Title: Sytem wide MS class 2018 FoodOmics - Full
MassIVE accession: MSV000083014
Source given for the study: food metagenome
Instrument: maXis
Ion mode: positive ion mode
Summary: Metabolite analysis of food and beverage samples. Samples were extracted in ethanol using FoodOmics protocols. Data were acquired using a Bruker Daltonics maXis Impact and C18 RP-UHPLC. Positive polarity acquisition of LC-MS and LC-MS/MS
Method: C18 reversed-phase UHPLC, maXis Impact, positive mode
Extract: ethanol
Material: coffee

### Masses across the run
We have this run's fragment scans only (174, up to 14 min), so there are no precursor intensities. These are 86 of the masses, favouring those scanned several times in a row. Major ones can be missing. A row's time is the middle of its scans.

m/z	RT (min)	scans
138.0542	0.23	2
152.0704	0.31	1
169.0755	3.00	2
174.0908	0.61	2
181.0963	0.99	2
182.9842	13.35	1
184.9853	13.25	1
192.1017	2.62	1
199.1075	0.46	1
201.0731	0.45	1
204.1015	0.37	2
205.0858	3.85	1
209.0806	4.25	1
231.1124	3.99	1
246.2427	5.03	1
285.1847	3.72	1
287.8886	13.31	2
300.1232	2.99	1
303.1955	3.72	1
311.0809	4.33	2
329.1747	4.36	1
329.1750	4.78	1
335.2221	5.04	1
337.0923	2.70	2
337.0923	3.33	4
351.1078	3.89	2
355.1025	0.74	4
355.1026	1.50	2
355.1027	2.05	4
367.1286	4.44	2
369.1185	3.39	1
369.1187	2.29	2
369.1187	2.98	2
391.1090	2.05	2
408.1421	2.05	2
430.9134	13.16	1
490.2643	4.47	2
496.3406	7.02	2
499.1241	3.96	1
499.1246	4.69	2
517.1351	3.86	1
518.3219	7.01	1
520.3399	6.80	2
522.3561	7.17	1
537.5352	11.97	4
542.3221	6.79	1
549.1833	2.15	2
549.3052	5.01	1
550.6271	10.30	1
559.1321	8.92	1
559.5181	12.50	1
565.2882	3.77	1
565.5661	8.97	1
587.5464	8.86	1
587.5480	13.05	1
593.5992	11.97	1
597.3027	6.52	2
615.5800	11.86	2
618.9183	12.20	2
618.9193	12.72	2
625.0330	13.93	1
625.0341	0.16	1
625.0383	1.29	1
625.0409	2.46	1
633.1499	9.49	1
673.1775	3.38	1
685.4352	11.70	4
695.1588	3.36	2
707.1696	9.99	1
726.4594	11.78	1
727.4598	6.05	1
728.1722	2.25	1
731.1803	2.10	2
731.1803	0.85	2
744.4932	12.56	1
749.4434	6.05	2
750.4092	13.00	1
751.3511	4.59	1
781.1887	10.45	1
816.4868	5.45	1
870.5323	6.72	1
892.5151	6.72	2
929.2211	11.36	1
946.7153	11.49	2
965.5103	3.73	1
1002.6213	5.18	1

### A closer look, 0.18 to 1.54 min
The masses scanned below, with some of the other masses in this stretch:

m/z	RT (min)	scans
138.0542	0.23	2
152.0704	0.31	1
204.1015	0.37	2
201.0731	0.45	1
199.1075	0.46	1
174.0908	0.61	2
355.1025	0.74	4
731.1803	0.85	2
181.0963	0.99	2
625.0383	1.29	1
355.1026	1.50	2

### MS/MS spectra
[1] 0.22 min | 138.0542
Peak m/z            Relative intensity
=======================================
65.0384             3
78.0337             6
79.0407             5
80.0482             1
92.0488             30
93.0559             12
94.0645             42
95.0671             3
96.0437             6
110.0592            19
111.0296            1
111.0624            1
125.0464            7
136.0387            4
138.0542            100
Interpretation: The ion is C7H8NO2+. Class: Pyridines and derivatives.
Fragment ions:
65.0384 C5H5+
78.0337 C5H4N+
79.0407 C5H5N+•
92.0488 C6H6N+
93.0559 C6H7N+•
94.0645 C6H8N+
96.0437 C5H6NO+
110.0592 C6H8NO+
125.0464 C6H7NO2+•
138.0542 C7H8NO2+ precursor

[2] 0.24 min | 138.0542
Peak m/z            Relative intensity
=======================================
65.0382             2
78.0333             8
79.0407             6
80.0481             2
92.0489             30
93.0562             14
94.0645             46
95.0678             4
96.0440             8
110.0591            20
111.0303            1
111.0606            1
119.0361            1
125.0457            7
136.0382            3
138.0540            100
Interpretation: The ion is C7H8NO2+. Class: Pyridines and derivatives.
Fragment ions:
65.0382 C5H5+
78.0333 C5H4N+
79.0407 C5H5N+•
80.0481 C5H6N+
92.0489 C6H6N+
93.0562 C6H7N+•
94.0645 C6H8N+
96.0440 C5H6NO+
110.0591 C6H8NO+
125.0457 C6H7NO2+•
138.0540 C7H8NO2+ precursor

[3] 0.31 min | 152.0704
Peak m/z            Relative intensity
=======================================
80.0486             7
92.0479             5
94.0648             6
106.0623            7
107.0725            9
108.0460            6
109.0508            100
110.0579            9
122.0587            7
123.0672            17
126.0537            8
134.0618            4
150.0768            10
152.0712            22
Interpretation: The ion is C8H10NO2+.
Fragment ions:
80.0486 C5H6N+
92.0479 C6H6N+
94.0648 C6H8N+
109.0508 C6H7NO+•
122.0587 C7H8NO+
123.0672 C7H9NO+•
126.0537 C6H8NO2+
152.0712 C8H10NO2+ precursor

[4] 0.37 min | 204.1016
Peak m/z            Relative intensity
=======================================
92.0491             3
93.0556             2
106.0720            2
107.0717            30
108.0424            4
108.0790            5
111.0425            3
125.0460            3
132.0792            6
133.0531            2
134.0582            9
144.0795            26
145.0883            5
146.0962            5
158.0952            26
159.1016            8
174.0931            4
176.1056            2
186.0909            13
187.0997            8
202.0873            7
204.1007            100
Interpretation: The ion is C12H14NO2+.
Possible structures for C12H13NO2 [M+H]+ (probability):
Cc1ccc(Cc2ccc(CO)o2)cn1 (in silico) (0.11)
other (0.89)
Fragment ions:
92.0491 C6H6N+
107.0717 C7H9N+•
108.0790 C7H10N+
111.0425 C6H7O2+
125.0460 C6H7NO2+•
132.0792 C9H10N+
134.0582 C8H8NO+
144.0795 C10H10N+
145.0883 C10H11N+•
146.0962 C10H12N+
158.0952 C11H12N+
176.1056 C11H14NO+
186.0909 C12H12NO+
187.0997 C12H13NO+•
204.1007 C12H14NO2+ precursor

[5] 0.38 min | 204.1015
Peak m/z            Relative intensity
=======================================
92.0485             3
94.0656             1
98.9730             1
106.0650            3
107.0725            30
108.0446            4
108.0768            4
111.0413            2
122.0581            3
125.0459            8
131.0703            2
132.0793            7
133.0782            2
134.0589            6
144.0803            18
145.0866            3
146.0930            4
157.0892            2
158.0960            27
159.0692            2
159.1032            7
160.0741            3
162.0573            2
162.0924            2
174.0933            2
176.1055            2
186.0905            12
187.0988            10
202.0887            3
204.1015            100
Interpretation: The ion is C12H14NO2+.
Possible structures for C12H13NO2 [M+H]+ (probability):
Cc1ccc(Cc2ccc(CO)o2)cn1 (in silico) (0.11)
other (0.89)
Fragment ions:
92.0485 C6H6N+
94.0656 C6H8N+
106.0650 C7H8N+
107.0725 C7H9N+•
108.0446 C6H6NO+
122.0581 C7H8NO+
125.0459 C6H7NO2+•
132.0793 C9H10N+
134.0589 C8H8NO+
144.0803 C10H10N+
158.0960 C11H12N+
159.1032 C11H13N+•
160.0741 C10H10NO+
176.1055 C11H14NO+
186.0905 C12H12NO+
187.0988 C12H13NO+•
204.1015 C12H14NO2+ precursor

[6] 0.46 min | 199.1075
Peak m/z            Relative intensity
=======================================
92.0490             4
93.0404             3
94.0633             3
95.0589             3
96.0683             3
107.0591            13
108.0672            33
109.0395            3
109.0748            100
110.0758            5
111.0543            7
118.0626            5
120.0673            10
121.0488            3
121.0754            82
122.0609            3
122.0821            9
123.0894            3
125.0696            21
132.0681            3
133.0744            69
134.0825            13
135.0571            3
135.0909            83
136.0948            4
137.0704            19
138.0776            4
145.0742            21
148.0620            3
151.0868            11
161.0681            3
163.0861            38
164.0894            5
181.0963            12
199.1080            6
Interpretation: Ion C9H15N2O3+, likely [M+H]+ of C9H14N2O3; structure open. Class: Diazines.
Possible structures for C9H14N2O3 [M+H]+ (probability):
2-Methyl-3-(2',3',4'-trihydroxybutyl)pyrazine, Cc1nccnc1CC(O)C(O)CO (0.36)
4-(6-methylpyrazin-2-yl)butane-1,2,3-triol, Cc1cncc(CC(O)C(O)CO)n1 (0.17)
other (0.47)
Fragment ions:
107.0591 C6H7N2+
108.0672 C6H8N2+•
109.0748 C6H9N2+
111.0543 C5H7N2O+
121.0754 C7H9N2+
125.0696 C6H9N2O+
133.0744 C8H9N2+
134.0825 C8H10N2+•
135.0909 C8H11N2+
137.0704 C7H9N2O+
145.0742 C9H9N2+
151.0868 C8H11N2O+
163.0861 C9H11N2O+
181.0963 C9H13N2O2+
199.1080 C9H15N2O3+ precursor

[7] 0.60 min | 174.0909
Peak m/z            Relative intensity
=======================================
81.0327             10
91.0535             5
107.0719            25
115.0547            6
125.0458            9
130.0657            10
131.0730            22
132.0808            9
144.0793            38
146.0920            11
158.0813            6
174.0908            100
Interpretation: The ion is C11H12NO+.
Possible structures (probability):
C[n+]1cccc(Cc2ccco2)c1 as [M]+ (in silico) (0.06)
5-(furan-2-ylmethyl)-2-methylpyridine, Cc1ccc(Cc2ccco2)cn1 as [M+H]+ (0.04)
other (0.90)
Fragment ions:
81.0327 C5H5O+
91.0535 C7H7+
107.0719 C7H9N+•
115.0547 C9H7+
130.0657 C9H8N+
131.0730 C9H9N+•
132.0808 C9H10N+
144.0793 C10H10N+
174.0908 C11H12NO+ precursor

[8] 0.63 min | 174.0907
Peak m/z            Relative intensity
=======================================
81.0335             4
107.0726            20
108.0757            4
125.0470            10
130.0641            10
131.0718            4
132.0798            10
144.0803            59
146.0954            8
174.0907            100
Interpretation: The ion is C11H12NO+.
Possible structures (probability):
C[n+]1cccc(Cc2ccco2)c1 as [M]+ (in silico) (0.06)
5-(furan-2-ylmethyl)-2-methylpyridine, Cc1ccc(Cc2ccco2)cn1 as [M+H]+ (0.04)
other (0.90)
Fragment ions:
81.0335 C5H5O+
107.0726 C7H9N+•
130.0641 C9H8N+
132.0798 C9H10N+
144.0803 C10H10N+
146.0954 C10H12N+
174.0907 C11H12NO+ precursor

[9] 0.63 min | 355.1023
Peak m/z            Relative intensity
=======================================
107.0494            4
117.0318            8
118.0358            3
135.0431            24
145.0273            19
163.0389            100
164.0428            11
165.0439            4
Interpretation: Putatively Chlorogenic Acid (C16H18O9, [M+H]+): O=C(C=Cc1ccc(O)c(O)c1)OC1CC(O)(C(=O)O)CC(O)C1O The isomer Cryptochlorogenic acid (O=C(C=Cc1ccc(O)c(O)c1)OC1C(O)CC(O)(C(=O)O)CC1O) fits about as well. Compound class: Organooxygen compounds.
Fragment ions:
107.0494 C7H7O+
117.0318 C8H5O+
135.0431 C8H7O2+
145.0273 C9H5O2+
163.0389 C9H7O3+

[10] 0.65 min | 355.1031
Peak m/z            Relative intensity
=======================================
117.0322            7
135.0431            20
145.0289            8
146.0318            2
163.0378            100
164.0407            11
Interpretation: [M+H]+ of Chlorogenic Acid (C16H18O9); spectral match. O=C(C=Cc1ccc(O)c(O)c1)OC1CC(O)(C(=O)O)CC(O)C1O The spectrum does not separate it from Cryptochlorogenic acid (O=C(C=Cc1ccc(O)c(O)c1)OC1C(O)CC(O)(C(=O)O)CC1O). Compound class: Organic oxygen compounds / Organooxygen compounds.
Fragment ions:
117.0322 C8H5O+
135.0431 C8H7O2+
145.0289 C9H5O2+
163.0378 C9H7O3+

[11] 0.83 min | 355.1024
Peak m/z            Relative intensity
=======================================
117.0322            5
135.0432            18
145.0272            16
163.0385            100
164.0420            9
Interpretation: C16H18O9, seen as [M+H]+. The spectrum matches Chlorogenic Acid, O=C(C=Cc1ccc(O)c(O)c1)OC1CC(O)(C(=O)O)CC(O)C1O (MSI level 2). Could also be Cryptochlorogenic acid (O=C(C=Cc1ccc(O)c(O)c1)OC1C(O)CC(O)(C(=O)O)CC1O). Belongs to Organic oxygen compounds > Organooxygen compounds.
Fragment ions:
117.0322 C8H5O+
135.0432 C8H7O2+
145.0272 C9H5O2+
163.0385 C9H7O3+

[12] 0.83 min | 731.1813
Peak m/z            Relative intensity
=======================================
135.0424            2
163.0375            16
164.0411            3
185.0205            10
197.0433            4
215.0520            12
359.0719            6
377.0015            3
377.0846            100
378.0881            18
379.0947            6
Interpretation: The ion is C32H36NaO18+. Class: Organooxygen compounds.
Fragment ions:
163.0375 C9H7O3+
185.0205 C9H6NaO3+
197.0433 C9H9O5+
215.0520 C7H12NaO6+

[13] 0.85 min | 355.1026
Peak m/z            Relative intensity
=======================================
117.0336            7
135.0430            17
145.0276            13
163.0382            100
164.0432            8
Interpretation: [M+H]+ of Chlorogenic Acid (C16H18O9); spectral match. Oc1cc(C=CC(=O)OC2CC(O)(C(=O)O)CC(O)C2O)ccc1O Could also be Cryptochlorogenic acid (O=C(C=Cc1ccc(O)c(O)c1)OC1C(O)CC(O)(C(=O)O)CC1O). (Organic oxygen compounds > Organooxygen compounds).
Fragment ions:
117.0336 C8H5O+
135.0430 C8H7O2+
145.0276 C9H5O2+
163.0382 C9H7O3+

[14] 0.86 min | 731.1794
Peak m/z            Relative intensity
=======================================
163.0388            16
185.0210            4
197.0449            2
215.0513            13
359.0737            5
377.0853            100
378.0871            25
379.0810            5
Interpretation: The ion is C32H36NaO18+. Class: Organooxygen compounds.
Fragment ions:
163.0388 C9H7O3+
215.0513 C7H12NaO6+

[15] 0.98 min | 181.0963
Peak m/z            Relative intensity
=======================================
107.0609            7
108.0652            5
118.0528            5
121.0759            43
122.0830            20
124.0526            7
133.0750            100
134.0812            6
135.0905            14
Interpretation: The ion is C9H13N2O2+.
Fragment ions:
107.0609 C6H7N2+
121.0759 C7H9N2+
122.0830 C7H10N2+•
133.0750 C8H9N2+
135.0905 C8H11N2+

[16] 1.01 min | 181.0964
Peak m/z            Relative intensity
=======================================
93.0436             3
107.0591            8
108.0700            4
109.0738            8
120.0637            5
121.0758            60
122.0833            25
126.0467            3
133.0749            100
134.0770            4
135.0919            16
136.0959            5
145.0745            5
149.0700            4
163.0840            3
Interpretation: The ion is C9H13N2O2+.
Fragment ions:
107.0591 C6H7N2+
121.0758 C7H9N2+
122.0833 C7H10N2+•
133.0749 C8H9N2+
135.0919 C8H11N2+
145.0745 C9H9N2+

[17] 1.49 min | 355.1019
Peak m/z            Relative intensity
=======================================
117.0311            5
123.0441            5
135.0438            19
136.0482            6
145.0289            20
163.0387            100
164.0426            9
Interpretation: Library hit: Chlorogenic Acid; C16H18O9; [M+H]+; O=C(C=Cc1ccc(O)c(O)c1)OC1CC(O)(C(=O)O)CC(O)C1O. Ambiguous: Cryptochlorogenic acid (O=C(C=Cc1ccc(O)c(O)c1)OC1C(O)CC(O)(C(=O)O)CC1O) fits too. Compound class: Organic oxygen compounds > Organooxygen compounds.
Fragment ions:
135.0438 C8H7O2+
145.0289 C9H5O2+
163.0387 C9H7O3+

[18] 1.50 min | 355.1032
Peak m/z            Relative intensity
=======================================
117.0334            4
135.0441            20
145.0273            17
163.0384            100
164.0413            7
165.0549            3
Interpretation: Chlorogenic Acid, C16H18O9, [M+H]+, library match (level 2). SMILES O=C(C=Cc1ccc(O)c(O)c1)OC1CC(O)(C(=O)O)CC(O)C1O The isomer Cryptochlorogenic acid (O=C(C=Cc1ccc(O)c(O)c1)OC1C(O)CC(O)(C(=O)O)CC1O) fits about as well. Class: Organic oxygen compounds > Organooxygen compounds.
Fragment ions:
117.0334 C8H5O+
135.0441 C8H7O2+
145.0273 C9H5O2+
163.0384 C9H7O3+

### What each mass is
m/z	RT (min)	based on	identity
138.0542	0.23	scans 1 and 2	C7H8NO2+
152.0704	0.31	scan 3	C8H10NO2+
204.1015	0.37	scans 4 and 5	C12H14NO2+
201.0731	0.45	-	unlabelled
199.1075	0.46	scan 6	probably C9H14N2O3 [M+H]+
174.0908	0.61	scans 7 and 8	C11H12NO+
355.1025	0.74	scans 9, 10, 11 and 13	putatively Chlorogenic Acid or an isomer, C16H18O9 [M+H]+
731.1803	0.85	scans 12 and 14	C32H36NaO18+
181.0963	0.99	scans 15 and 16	C9H13N2O2+
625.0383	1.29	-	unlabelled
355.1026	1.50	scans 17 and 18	putatively Chlorogenic Acid or an isomer, C16H18O9 [M+H]+